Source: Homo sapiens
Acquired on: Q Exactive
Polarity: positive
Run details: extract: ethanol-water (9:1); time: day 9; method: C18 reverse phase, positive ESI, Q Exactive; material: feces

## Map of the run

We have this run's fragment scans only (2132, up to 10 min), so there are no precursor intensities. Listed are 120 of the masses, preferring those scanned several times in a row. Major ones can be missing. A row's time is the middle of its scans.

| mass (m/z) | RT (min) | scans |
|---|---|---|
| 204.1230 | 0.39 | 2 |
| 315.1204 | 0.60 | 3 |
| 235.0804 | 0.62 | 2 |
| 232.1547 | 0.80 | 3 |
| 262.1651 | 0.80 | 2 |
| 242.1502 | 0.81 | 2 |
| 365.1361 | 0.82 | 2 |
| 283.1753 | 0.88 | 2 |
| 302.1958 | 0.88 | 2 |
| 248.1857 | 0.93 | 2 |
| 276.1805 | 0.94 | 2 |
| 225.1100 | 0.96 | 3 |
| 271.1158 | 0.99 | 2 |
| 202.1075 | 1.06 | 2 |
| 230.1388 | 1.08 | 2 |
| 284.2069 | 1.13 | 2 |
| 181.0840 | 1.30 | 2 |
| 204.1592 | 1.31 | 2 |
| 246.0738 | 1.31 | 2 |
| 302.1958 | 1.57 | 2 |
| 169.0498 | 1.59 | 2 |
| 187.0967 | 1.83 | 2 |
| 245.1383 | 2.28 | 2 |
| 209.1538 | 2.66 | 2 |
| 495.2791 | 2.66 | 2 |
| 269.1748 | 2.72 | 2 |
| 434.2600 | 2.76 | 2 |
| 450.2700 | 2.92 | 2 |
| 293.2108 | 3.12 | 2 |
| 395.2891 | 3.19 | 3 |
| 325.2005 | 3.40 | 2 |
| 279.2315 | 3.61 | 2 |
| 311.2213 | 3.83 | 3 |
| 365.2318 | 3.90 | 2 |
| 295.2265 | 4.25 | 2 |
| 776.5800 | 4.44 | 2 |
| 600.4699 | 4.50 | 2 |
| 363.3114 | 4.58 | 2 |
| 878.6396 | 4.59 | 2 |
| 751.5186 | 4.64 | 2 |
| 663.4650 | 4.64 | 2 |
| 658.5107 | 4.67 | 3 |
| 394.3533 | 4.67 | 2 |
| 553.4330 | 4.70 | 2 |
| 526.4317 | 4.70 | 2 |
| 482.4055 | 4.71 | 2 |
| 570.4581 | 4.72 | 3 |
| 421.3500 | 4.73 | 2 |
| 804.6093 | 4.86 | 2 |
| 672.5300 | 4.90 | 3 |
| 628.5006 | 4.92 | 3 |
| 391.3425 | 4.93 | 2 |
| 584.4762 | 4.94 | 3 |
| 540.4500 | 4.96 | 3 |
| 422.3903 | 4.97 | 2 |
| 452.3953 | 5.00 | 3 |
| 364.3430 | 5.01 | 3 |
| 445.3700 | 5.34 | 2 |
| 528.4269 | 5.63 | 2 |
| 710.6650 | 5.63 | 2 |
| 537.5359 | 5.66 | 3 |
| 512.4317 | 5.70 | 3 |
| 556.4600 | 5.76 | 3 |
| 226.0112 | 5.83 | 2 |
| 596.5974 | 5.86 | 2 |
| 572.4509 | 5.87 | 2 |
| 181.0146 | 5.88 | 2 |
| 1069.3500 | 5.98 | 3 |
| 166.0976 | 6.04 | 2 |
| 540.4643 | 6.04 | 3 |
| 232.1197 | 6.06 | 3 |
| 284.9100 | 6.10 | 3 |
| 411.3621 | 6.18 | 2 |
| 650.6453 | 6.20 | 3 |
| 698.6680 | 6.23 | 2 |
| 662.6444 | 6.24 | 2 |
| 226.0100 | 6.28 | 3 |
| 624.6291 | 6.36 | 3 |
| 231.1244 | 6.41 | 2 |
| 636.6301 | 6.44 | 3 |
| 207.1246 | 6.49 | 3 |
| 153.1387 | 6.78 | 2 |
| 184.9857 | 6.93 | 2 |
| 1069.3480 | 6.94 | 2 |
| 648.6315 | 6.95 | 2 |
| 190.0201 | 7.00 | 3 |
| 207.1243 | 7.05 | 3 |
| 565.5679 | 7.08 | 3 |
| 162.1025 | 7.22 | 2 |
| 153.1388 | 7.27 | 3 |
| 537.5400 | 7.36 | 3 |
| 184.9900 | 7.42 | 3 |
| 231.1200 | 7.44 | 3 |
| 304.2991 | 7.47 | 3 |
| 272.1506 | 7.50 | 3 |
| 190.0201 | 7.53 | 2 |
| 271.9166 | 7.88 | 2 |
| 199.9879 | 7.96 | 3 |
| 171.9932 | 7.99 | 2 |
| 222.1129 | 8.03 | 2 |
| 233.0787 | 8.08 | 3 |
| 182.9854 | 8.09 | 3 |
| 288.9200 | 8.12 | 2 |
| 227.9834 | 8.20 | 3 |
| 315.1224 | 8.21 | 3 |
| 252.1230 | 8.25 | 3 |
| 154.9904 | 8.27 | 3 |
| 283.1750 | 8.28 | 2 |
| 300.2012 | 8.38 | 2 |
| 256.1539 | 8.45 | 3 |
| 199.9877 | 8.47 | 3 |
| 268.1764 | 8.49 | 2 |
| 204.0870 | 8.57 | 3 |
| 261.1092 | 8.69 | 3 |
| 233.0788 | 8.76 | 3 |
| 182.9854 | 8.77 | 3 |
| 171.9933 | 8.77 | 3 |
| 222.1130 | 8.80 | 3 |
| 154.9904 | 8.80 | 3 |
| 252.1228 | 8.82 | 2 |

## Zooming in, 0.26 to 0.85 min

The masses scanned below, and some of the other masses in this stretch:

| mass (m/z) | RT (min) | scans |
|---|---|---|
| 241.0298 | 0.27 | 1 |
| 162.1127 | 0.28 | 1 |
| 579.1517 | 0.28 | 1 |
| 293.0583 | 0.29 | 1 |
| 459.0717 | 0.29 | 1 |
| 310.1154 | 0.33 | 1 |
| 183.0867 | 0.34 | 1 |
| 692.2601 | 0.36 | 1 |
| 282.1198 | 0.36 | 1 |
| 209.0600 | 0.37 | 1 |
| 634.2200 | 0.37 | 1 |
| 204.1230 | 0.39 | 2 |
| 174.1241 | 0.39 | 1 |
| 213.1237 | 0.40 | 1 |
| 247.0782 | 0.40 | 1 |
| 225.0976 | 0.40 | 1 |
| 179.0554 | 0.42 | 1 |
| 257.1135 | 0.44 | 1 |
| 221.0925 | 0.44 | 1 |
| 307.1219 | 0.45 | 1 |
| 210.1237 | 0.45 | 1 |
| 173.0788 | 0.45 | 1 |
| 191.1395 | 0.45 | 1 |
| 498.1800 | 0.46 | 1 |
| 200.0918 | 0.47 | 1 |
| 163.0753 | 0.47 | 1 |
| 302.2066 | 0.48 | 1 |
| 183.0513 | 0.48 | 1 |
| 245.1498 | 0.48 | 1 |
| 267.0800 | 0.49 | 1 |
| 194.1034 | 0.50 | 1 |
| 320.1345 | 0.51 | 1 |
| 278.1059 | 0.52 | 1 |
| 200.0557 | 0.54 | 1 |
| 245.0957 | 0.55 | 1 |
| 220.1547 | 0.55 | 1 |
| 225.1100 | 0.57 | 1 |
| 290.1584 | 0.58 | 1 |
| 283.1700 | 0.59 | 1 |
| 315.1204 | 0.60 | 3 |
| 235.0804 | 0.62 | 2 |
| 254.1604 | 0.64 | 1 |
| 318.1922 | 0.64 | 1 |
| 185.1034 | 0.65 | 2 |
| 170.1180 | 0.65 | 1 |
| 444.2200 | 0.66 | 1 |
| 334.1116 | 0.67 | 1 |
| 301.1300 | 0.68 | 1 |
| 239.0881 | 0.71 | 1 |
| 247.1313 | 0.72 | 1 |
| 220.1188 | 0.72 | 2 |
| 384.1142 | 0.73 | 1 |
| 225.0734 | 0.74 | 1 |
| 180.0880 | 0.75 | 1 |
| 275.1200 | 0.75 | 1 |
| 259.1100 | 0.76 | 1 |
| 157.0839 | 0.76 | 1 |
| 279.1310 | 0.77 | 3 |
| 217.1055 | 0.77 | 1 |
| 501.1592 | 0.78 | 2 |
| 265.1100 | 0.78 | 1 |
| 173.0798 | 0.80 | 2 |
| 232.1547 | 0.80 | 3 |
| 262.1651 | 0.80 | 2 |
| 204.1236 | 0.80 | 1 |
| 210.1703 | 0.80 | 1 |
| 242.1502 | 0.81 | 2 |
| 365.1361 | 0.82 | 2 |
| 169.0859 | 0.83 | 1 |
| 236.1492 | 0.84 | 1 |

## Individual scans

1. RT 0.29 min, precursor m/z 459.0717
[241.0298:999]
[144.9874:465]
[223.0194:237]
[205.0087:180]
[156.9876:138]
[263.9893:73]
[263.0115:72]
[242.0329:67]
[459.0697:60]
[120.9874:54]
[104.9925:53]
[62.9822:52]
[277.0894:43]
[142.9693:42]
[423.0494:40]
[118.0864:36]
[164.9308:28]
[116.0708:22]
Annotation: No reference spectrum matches. Tentative formulas, best first: C17H19N2O11S+, score 0.15.

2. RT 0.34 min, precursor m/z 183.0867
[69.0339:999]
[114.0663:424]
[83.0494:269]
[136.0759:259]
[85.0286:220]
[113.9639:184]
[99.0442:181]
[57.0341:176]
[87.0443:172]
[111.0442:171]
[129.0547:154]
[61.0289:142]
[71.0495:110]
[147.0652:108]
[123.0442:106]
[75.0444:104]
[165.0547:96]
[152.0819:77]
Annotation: [M+H]+ of C6H14O6; a weak lead is Mannitol, OCC(O)C(O)C(O)C(O)CO or something close to it. Confidence 0.56.
Assigned peaks:
- 147.0652 = C6H11O4+
- 129.0547 = C6H9O3+
- 111.0442 = C6H7O2+
- 99.0442 = C5H7O2+
- 87.0443 = C4H7O2+
- 85.0286 = C4H5O2+
- 83.0494 = C5H7O+
- 75.0444 = C3H7O2+
- 71.0495 = C4H7O+
- 69.0339 = C4H5O+
- 61.0289 = C2H5O2+
- 57.0341 = C3H5O+

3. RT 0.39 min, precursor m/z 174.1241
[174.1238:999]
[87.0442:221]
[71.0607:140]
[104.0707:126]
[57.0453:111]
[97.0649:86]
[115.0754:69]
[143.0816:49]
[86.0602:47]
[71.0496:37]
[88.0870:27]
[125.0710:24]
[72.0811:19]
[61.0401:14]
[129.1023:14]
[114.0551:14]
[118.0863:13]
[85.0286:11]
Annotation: C7H16N3O2+; most likely C7H15N3O2 as [M+H]+. No structure assigned. Confidence 0.95. Likely class: Carboxylic acids and derivatives.
Assigned peaks:
- 174.1238 = C7H16N3O2+ (precursor)
- 143.0816 = C6H11N2O2+
- 129.1023 = C6H13N2O+
- 125.0710 = C6H9N2O+
- 118.0863 = C5H12NO2+
- 115.0754 = C6H11O2+
- 114.0551 = C5H8NO2+
- 104.0707 = C4H10NO2+
- 97.0649 = C6H9O+
- 88.0870 = C3H10N3+
- 87.0442 = C4H7O2+
- 86.0602 = C4H8NO+
- 85.0286 = C4H5O2+
- 72.0811 = C4H10N+
- 71.0607 = C3H7N2+
- 71.0496 = C4H7O+
- 57.0453 = C2H5N2+
Candidates for C7H15N3O2 [M+H]+, with the chance of each:
- CN=C(NC)NCCCC(=O)O (in silico), p=0.21
- not listed, p=0.79

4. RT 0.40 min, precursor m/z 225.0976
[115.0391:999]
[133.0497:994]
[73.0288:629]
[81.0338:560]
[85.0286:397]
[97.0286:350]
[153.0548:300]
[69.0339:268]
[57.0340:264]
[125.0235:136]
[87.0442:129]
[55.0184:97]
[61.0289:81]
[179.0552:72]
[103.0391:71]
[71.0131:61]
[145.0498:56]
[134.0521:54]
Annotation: C8H17O7+; most likely C8H16O7 as [M+H]+. No structure assigned. Confidence 0.97.
Assigned peaks:
- 179.0552 = C6H11O6+
- 153.0548 = C8H9O3+
- 145.0498 = C6H9O4+
- 133.0497 = C5H9O4+
- 125.0235 = C6H5O3+
- 115.0391 = C5H7O3+
- 103.0391 = C4H7O3+
- 97.0286 = C5H5O2+
- 87.0442 = C4H7O2+
- 85.0286 = C4H5O2+
- 81.0338 = C5H5O+
- 73.0288 = C3H5O2+
- 71.0131 = C3H3O2+
- 69.0339 = C4H5O+
- 61.0289 = C2H5O2+
- 57.0340 = C3H5O+
- 55.0184 = C3H3O+
Candidates for C8H16O7 [M+H]+, with the chance of each:
- ethyl (2R,3S,4R,5R)-2,3,4,5,6-pentahydroxyhexanoate, CCOC(=O)C(O)C(O)C(O)C(O)CO (in silico), p=0.14
- 3-ethylperoxy-2,4,5,6-tetrahydroxyhexanal, CCOOC(C(O)C=O)C(O)C(O)CO, p=0.03
- CCOCC(O)C(O)C(O)C(O)C(=O)O (in silico), p=0.03
- not listed, p=0.80

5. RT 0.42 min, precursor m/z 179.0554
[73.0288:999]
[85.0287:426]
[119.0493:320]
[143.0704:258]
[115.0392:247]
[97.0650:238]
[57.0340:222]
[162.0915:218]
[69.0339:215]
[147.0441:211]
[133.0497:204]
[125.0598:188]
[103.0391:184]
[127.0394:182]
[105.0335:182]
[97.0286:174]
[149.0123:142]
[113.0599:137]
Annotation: Ion formula C6H11O6+; adduct and structure open. Confidence 1.00.
Assigned peaks:
- 133.0497 = C5H9O4+
- 115.0392 = C5H7O3+
- 103.0391 = C4H7O3+
- 97.0286 = C5H5O2+
- 85.0287 = C4H5O2+
- 73.0288 = C3H5O2+
- 69.0339 = C4H5O+
- 57.0340 = C3H5O+
Candidates for C6H10O6 [M+H]+, with the chance of each:
- Glucono-1,5-lactone, O=C1OC(CO)C(O)C(O)C1O, p=0.13
- 3-keto-galactose, O=C1C(O)C(O)OC(CO)C1O, p=0.12
- 6-dehydro-glucose, O=CC1OC(O)C(O)C(O)C1O, p=0.11
- not listed, p=0.64

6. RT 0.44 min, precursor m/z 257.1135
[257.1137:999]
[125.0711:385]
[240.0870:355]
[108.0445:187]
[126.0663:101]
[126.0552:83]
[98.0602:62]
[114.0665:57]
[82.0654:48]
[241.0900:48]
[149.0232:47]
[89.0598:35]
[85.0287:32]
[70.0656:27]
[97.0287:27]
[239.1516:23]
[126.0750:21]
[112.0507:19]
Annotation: C11H17N2O5+; most likely C11H16N2O5 as [M+H]+. No structure assigned. Confidence 0.77.
Assigned peaks:
- 257.1137 = C11H17N2O5+ (precursor)
- 240.0870 = C11H14NO5+
- 149.0232 = C8H5O3+
- 126.0552 = C6H8NO2+
- 125.0711 = C6H9N2O+
- 108.0445 = C6H6NO+
- 98.0602 = C5H8NO+
- 97.0287 = C5H5O2+
- 89.0598 = C4H9O2+
- 85.0287 = C4H5O2+
- 82.0654 = C5H8N+
- 70.0656 = C4H8N+
Candidates for C11H16N2O5 [M+H]+, with the chance of each:
- 1-(beta-Ribofuranosyl)-1,4-dihydronicotinamide, NC(=O)C1=CN(C2OC(CO)C(O)C2O)C=CC1, p=0.45
- not listed, p=0.55

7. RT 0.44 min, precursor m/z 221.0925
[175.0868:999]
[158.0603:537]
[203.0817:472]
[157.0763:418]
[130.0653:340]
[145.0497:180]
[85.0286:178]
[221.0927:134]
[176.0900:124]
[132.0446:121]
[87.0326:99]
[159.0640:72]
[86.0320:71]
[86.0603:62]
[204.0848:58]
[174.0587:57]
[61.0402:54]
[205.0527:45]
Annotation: C11H13N2O3+; most likely C11H12N2O3 as [M+H]+. No structure assigned. Confidence 0.97.
Assigned peaks:
- 221.0927 = C11H13N2O3+ (precursor)
- 203.0817 = C11H11N2O2+
- 175.0868 = C10H11N2O+
- 158.0603 = C10H8NO+
- 157.0763 = C10H9N2+
- 132.0446 = C8H6NO+
- 130.0653 = C9H8N+
- 86.0603 = C4H8NO+
- 85.0286 = C4H5O2+
Candidates for C11H12N2O3 [M+H]+, with the chance of each:
- Oxindolylalanine, NC(CC1C(=O)Nc2ccccc21)C(=O)O, p=0.33
- O=C(O)C1CC2(O)c3ccccc3NC2N1, p=0.12
- O=CC1CC2(O)c3ccccc3NC2(O)N1, p=0.05
- not listed, p=0.50

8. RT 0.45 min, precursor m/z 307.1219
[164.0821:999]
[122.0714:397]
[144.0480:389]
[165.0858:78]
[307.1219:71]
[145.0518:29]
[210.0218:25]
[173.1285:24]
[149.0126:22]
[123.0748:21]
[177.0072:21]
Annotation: C14H19N4O2S+; most likely C14H19N4O2S as [M]+. No structure assigned. Confidence 0.97. Likely class: Diazines.
Assigned peaks:
- 307.1219 = C14H19N4O2S+ (precursor)
- 164.0821 = C8H10N3O+
- 144.0480 = C6H10NOS+
- 122.0714 = C6H8N3+
Candidates for C14H19N4O2S [M]+, with the chance of each:
- CC(=O)Nc1nc(C)ncc1C[n+]1csc(CCO)c1C (in silico), p=0.20
- CC(=O)OCCc1sc[n+](Cc2cnc(C)nc2N)c1C, p=0.09
- CC(=O)Nc1ccc(C[n+]2csc(CCO)c2C)c(N)n1, p=0.03
- not listed, p=0.68

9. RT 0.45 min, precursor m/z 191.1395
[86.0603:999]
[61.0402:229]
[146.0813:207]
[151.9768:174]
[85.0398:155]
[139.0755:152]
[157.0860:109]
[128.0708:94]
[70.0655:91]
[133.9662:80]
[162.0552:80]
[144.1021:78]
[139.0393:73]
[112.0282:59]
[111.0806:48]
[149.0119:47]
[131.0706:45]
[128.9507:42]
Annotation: Ion formula C8H19N2O3+; adduct and structure open. Confidence 0.94.
Assigned peaks:
- 146.0813 = C6H12NO3+
- 144.1021 = C7H14NO2+
- 131.0706 = C6H11O3+
- 128.0708 = C6H10NO2+
- 111.0806 = C7H11O+
- 86.0603 = C4H8NO+
- 85.0398 = C3H5N2O+
- 70.0655 = C4H8N+

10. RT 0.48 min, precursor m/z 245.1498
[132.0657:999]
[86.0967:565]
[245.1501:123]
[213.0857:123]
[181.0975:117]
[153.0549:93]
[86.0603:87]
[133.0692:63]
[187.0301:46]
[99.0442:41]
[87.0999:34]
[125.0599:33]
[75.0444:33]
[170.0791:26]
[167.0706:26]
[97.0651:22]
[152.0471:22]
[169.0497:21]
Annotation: [M+H]+ of C11H20N2O4; a weak lead is CC(C)CC(N)C(=O)N1CC(O)CC1C(=O)O or something close to it. Confidence 0.68. Likely class: Carboxylic acids and derivatives.
Assigned peaks:
- 245.1501 = C11H21N2O4+ (precursor)
- 181.0975 = C9H13N2O2+
- 153.0549 = C8H9O3+
- 132.0657 = C5H10NO3+
- 99.0442 = C5H7O2+
- 86.0967 = C5H12N+
- 86.0603 = C4H8NO+

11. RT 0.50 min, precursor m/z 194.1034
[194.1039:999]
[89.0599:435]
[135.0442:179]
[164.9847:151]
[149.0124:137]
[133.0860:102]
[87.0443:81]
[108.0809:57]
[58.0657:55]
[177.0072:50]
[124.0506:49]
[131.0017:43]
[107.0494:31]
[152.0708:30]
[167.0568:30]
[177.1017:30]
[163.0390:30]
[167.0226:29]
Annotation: Ion formula probably C7H16NO5+. A better scan would help confirm this. Confidence 0.63.
Assigned peaks:
- 194.1039 = C7H16NO5+ (precursor)
- 133.0860 = C6H13O3+
- 89.0599 = C4H9O2+
- 87.0443 = C4H7O2+
- 58.0657 = C3H8N+
Candidates for C7H15NO5 [M+H]+, with the chance of each:
- 3-amino-6-(hydroxymethyl)-4-methoxyoxane-2,5-diol, COC1C(N)C(O)OC(CO)C1O, p=0.13
- 2-amino-3,5,6-trihydroxy-4-methoxyhexanal, COC(C(O)CO)C(O)C(N)C=O, p=0.11
- 3-amino-6-(hydroxymethyl)-5-methoxyoxane-2,4-diol, COC1C(CO)OC(O)C(N)C1O, p=0.03
- not listed, p=0.73

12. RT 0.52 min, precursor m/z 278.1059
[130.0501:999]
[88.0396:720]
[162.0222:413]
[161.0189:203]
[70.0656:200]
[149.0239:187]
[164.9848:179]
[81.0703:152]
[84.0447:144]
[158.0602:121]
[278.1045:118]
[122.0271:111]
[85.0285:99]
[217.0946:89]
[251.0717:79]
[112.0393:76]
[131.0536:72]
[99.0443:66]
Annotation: C11H20NO5S+; most likely C11H19NO5S as [M+H]+. No structure assigned. Confidence 0.74. Likely class: Carboxylic acids and derivatives.
Assigned peaks:
- 278.1045 = C11H20NO5S+ (precursor)
- 164.9848 = C4H5O5S+
- 162.0222 = C5H8NO3S+
- 158.0602 = C10H8NO+
- 149.0239 = C8H5O3+
- 130.0501 = C5H8NO3+
- 122.0271 = C3H8NO2S+
- 112.0393 = C5H6NO2+
- 99.0443 = C5H7O2+
- 88.0396 = C3H6NO2+
- 85.0285 = C4H5O2+
- 84.0447 = C4H6NO+
- 81.0703 = C6H9+
- 70.0656 = C4H8N+

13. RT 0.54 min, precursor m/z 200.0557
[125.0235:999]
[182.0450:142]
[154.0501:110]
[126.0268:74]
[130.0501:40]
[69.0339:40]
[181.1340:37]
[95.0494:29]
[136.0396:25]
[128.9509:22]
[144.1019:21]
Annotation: C8H10NO5+; most likely C8H9NO5 as [M+H]+. No structure assigned. Confidence 0.96. Likely class: Carboxylic acids and derivatives.
Assigned peaks:
- 182.0450 = C8H8NO4+
- 154.0501 = C7H8NO3+
- 130.0501 = C5H8NO3+
- 125.0235 = C6H5O3+
Candidates for C8H9NO5 [M+H]+, with the chance of each:
- 5-(Hydroxymethyl-2-furoyl)glycine, O=C(O)CNC(=O)c1ccc(CO)o1, p=0.28
- not listed, p=0.72

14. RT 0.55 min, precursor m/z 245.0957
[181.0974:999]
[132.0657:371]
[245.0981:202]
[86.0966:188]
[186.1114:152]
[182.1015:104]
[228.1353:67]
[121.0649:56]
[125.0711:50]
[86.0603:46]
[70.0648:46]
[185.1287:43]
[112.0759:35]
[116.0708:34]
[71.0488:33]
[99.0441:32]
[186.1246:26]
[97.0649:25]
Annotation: Ion formula C10H17N2O3S+; adduct and structure open. Confidence 1.00. Likely class: Carboxylic acids and derivatives.
Assigned peaks:
- 245.0981 = C10H17N2O3S+ (precursor)
- 185.1287 = C9H17N2O2+
- 181.0974 = C9H13N2O2+
- 132.0657 = C5H10NO3+
- 125.0711 = C6H9N2O+
- 121.0649 = C8H9O+
- 86.0966 = C5H12N+
- 86.0603 = C4H8NO+
- 70.0648 = C4H8N+

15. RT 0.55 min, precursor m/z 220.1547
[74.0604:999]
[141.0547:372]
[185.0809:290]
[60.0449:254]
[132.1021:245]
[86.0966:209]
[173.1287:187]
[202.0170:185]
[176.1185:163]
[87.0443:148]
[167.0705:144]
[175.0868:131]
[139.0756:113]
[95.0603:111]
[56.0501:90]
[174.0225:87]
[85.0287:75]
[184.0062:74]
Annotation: Ion formula C10H22NO4+; adduct and structure open. Confidence 0.93.
Assigned peaks:
- 139.0756 = C8H11O2+
- 132.1021 = C6H14NO2+
- 87.0443 = C4H7O2+
- 86.0966 = C5H12N+
- 85.0287 = C4H5O2+
- 74.0604 = C3H8NO+
- 60.0449 = C2H6NO+
- 56.0501 = C3H6N+

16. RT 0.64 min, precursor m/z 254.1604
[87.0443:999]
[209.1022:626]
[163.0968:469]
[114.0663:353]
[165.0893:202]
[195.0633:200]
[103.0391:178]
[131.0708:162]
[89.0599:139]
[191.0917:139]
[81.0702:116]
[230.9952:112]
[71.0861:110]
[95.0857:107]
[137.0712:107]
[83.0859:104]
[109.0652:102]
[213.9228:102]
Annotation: C10H24NO6+; most likely C10H20O6 as [M+NH4]+. No structure assigned. Confidence 0.92.
Assigned peaks:
- 209.1022 = C8H17O6+
- 191.0917 = C8H15O5+
- 163.0968 = C7H15O4+
- 131.0708 = C6H11O3+
- 109.0652 = C7H9O+
- 103.0391 = C4H7O3+
- 95.0857 = C7H11+
- 89.0599 = C4H9O2+
- 87.0443 = C4H7O2+
- 83.0859 = C6H11+
- 81.0702 = C6H9+
- 71.0861 = C5H11+

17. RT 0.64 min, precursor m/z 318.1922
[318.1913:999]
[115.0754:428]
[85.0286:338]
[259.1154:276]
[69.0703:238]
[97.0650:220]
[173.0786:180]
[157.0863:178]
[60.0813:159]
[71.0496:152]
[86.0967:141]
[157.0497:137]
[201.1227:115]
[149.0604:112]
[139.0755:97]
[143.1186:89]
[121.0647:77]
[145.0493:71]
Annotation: acylcarnitine; CAR 8:1;O2; C15H27NO6; [M+H]+. Only the carbons, unsaturation and extra oxygens of the chain are known.
Assigned peaks:
- 318.1913 = C15H28NO6+ (precursor)
- 157.0863 = C8H13O3+
- 157.0497 = C7H9O4+
- 149.0604 = C9H9O2+
- 145.0493 = C6H9O4+
- 139.0755 = C8H11O2+
- 121.0647 = C8H9O+
- 115.0754 = C6H11O2+
- 97.0650 = C6H9O+
- 86.0967 = C5H12N+
- 85.0286 = C4H5O2+
- 71.0496 = C4H7O+
- 69.0703 = C5H9+
- 60.0813 = C3H10N+

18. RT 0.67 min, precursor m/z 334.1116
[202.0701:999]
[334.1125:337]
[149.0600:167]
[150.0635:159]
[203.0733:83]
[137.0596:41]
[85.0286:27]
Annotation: C12H17N5NaO5+; most likely C12H17N5O5 as [M+Na]+. No structure assigned. Confidence 0.92. Likely class: Purine nucleosides.
Assigned peaks:
- 334.1125 = C12H17N5NaO5+ (precursor)
- 202.0701 = C7H9N5NaO+
- 150.0635 = C5H9N3NaO+
- 149.0600 = C9H9O2+
- 137.0596 = C8H9O2+

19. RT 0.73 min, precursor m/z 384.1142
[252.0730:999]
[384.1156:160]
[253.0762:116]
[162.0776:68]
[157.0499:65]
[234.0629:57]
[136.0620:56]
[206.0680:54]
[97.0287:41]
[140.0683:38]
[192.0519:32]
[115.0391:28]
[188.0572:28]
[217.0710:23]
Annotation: Level 2: S-N6-succinyladenosine | C14H17N5O8 | [M+H]+ | O=C(O)CC(Nc1ncnc2c1ncn2C1OC(CO)C(O)C1O)C(=O)O. Belongs to Purine nucleosides.
Assigned peaks:
- 384.1156 = C14H18N5O8+ (precursor)
- 252.0730 = C9H10N5O4+
- 234.0629 = C9H8N5O3+
- 206.0680 = C8H8N5O2+
- 192.0519 = C7H6N5O2+
- 188.0572 = C8H6N5O+
- 162.0776 = C7H8N5+
- 136.0620 = C5H6N5+ protonated adenine
- 115.0391 = C5H7O3+

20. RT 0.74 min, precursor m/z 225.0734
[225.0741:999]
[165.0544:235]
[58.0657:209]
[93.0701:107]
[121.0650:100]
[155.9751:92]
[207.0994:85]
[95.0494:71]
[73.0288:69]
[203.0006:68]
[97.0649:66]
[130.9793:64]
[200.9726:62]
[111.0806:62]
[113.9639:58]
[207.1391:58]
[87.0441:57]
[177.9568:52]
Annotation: Ion formula probably C9H14NaO5+. A better scan would help confirm this.

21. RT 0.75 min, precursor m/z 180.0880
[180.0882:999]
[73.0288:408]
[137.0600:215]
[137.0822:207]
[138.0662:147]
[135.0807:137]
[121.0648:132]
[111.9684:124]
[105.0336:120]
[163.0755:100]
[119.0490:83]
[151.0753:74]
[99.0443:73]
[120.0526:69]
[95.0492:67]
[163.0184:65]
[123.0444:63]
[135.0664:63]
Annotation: Ion formula probably C6H14NO5+. This spectrum alone may not be enough to confirm it.

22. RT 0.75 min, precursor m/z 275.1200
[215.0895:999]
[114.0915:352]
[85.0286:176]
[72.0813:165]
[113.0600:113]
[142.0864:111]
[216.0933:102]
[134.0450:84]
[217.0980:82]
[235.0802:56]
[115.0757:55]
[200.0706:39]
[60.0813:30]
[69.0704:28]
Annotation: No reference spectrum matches. No formula scored well. By mass alone: 72.0813 C4H10N+.

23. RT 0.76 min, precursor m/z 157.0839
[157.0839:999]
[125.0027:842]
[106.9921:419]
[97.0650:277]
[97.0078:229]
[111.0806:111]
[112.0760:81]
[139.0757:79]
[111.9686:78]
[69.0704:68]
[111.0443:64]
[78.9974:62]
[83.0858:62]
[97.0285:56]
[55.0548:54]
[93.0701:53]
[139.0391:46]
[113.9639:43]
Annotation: Ion formula probably C6H14NaO3+.

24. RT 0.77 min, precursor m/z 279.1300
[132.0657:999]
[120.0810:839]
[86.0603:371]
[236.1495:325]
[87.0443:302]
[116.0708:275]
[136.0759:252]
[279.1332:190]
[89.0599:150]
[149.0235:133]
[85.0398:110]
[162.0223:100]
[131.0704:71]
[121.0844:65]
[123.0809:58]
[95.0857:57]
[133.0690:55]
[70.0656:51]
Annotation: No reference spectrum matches. Tentative formulas, best first: C9H19N4O6+, score 0.17. By mass alone: 132.0657 C5H10NO3+, 120.0810 C8H10N+, 116.0708 C5H10NO2+, 95.0857 C7H11+, 89.0599 C4H9O2+, 87.0443 C4H7O2+, 86.0603 C4H8NO+, 85.0398 C3H5N2O+, 70.0656 C4H8N+. Commonly read as 120.0810 (phenylalanine immonium), 89.0599 (polyethylene glycol unit), though other structures fit.

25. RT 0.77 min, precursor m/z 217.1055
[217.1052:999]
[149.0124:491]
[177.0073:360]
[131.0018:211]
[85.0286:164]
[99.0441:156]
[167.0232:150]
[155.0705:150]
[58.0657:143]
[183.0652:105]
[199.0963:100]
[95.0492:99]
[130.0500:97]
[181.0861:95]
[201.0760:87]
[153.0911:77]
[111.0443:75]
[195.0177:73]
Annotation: Ion formula probably C9H14N4NaO+. A better scan would help confirm this.

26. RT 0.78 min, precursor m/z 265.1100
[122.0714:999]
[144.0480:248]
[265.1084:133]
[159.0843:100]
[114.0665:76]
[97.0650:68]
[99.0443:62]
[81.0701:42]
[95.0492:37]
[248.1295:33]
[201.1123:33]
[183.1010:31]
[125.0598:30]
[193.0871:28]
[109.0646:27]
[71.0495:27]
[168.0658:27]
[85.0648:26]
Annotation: Ion formula C12H17N4OS+; adduct and structure open. Confidence 1.00. Likely class: Diazines.
Assigned peaks:
- 159.0843 = C8H15OS+
- 144.0480 = C6H10NOS+
- 122.0714 = C6H8N3+
- 114.0665 = C4H8N3O+
- 97.0650 = C6H9O+
- 81.0701 = C6H9+

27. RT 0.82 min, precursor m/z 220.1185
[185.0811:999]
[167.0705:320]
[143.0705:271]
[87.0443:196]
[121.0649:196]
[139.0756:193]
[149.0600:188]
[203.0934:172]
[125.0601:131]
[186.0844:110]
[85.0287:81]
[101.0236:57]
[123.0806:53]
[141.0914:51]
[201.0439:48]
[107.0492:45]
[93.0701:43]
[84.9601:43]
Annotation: C9H18NO5+; most likely C9H14O5 as [M+NH4]+. No structure assigned. Confidence 0.99.
Assigned peaks:
- 185.0811 = C9H13O4+
- 167.0705 = C9H11O3+
- 149.0600 = C9H9O2+
- 143.0705 = C7H11O3+
- 141.0914 = C8H13O2+
- 139.0756 = C8H11O2+
- 125.0601 = C7H9O2+
- 123.0806 = C8H11O+
- 121.0649 = C8H9O+
- 107.0492 = C7H7O+
- 101.0236 = C4H5O3+
- 93.0701 = C7H9+
- 87.0443 = C4H7O2+
- 85.0287 = C4H5O2+
Candidates for C9H14O5 [M+NH4]+, with the chance of each:
- 3-hydroxy-4-(6-oxooxan-2-yl)butanoic acid, O=C(O)CC(O)CC1CCCC(=O)O1, p=0.04
- 4-oxononanedioic acid, O=C(O)CCCCC(=O)CCC(=O)O, p=0.04
- O=C(O)CCC1CCC(CC(=O)O)O1 (in silico), p=0.03
- not listed, p=0.89

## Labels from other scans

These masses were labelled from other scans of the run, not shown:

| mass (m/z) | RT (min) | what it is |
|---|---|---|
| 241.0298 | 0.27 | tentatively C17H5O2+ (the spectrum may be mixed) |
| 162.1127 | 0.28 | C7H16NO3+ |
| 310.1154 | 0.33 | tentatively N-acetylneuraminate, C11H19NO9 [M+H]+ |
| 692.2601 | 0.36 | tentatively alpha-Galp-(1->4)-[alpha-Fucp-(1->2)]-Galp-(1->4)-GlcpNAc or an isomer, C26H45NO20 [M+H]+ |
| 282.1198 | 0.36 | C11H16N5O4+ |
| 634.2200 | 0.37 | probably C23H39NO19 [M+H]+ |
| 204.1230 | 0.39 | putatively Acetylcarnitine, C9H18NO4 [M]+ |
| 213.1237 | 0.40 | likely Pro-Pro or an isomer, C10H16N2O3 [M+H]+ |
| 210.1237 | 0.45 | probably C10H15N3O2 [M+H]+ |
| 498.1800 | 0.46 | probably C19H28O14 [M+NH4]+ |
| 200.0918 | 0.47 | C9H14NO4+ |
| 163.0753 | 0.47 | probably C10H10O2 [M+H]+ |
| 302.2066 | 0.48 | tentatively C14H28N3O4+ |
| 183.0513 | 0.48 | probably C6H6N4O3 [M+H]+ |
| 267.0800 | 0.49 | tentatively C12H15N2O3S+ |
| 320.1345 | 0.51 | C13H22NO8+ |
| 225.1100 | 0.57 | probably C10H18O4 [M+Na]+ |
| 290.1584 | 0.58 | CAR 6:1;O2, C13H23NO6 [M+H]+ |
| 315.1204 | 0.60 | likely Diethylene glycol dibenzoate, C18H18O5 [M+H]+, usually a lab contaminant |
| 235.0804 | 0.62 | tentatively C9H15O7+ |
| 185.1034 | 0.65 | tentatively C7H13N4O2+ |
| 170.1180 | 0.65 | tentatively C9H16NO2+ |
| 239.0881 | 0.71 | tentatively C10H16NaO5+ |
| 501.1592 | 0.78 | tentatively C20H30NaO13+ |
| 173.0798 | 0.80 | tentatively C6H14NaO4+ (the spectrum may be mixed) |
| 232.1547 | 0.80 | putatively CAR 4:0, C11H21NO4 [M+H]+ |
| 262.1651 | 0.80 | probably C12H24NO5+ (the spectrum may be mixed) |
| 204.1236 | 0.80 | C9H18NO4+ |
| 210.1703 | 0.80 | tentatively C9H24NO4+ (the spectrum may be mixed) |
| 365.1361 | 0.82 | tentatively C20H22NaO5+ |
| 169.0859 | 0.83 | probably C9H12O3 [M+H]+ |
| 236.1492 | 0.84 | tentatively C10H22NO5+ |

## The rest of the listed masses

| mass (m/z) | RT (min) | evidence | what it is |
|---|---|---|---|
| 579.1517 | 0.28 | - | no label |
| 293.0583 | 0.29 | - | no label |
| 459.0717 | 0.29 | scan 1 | no label |
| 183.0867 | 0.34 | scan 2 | tentatively Mannitol or an isomer, C6H14O6 [M+H]+ |
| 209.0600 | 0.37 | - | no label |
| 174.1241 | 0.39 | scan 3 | probably C7H15N3O2 [M+H]+ |
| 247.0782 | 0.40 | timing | probably [M+Na]+ of the molecule that gives 225.0976 (C8H16O7) |
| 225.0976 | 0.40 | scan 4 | probably C8H16O7 [M+H]+ |
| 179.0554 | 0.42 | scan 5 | C6H11O6+ |
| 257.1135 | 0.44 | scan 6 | probably C11H16N2O5 [M+H]+ |
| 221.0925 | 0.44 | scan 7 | probably C11H12N2O3 [M+H]+ |
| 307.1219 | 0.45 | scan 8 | probably C14H19N4O2S [M]+ |
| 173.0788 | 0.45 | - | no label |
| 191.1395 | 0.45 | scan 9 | C8H19N2O3+ |
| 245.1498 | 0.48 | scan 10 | tentatively CC(C)CC(N)C(=O)N1CC(O)CC1C(=O)O or an isomer, C11H20N2O4 [M+H]+ |
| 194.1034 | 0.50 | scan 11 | tentatively C7H16NO5+ |
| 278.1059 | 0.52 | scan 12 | probably C11H19NO5S [M+H]+ |
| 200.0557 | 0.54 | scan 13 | probably C8H9NO5 [M+H]+ |
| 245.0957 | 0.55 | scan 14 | C10H17N2O3S+ |
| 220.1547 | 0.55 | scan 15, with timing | probably [M+NH4]+ of the molecule that gives 225.1100 (C10H18O4) |
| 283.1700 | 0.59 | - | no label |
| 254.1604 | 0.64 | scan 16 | probably C10H20O6 [M+NH4]+ |
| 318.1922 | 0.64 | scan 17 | CAR 8:1;O2, C15H27NO6 [M+H]+ |
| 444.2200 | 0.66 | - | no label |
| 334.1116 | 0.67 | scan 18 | probably C12H17N5O5 [M+Na]+ |
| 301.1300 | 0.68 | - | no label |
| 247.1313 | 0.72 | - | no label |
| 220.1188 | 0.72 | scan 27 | probably C9H14O5 [M+NH4]+ |
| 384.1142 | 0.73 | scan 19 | putatively S-N6-succinyladenosine, C14H17N5O8 [M+H]+ |
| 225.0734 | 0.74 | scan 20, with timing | probably [M+Na]+ of the molecule that gives 220.1188 (C9H14O5) |
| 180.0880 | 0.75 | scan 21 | tentatively C6H14NO5+ |
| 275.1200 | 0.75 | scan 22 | no label |
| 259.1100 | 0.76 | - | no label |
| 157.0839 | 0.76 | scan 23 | tentatively C6H14NaO3+ |
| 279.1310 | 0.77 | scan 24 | no label |
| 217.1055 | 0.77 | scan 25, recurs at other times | tentatively C9H14N4NaO+ (perhaps background, or a peak's tail) |
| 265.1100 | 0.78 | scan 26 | C12H17N4OS+ |
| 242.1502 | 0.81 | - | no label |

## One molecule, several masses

- At 0.40 min, 2 masses probably come from one molecule, C8H16O7: 225.0976 [M+H]+ and 247.0782 [M+Na]+.
- At 0.57 min, 2 masses probably come from one molecule, C10H18O4: 225.1100 [M+Na]+ and 220.1547 [M+NH4]+.
- At 0.72 min, 2 masses probably come from one molecule, C9H14O5: 220.1188 [M+NH4]+ and 225.0734 [M+Na]+.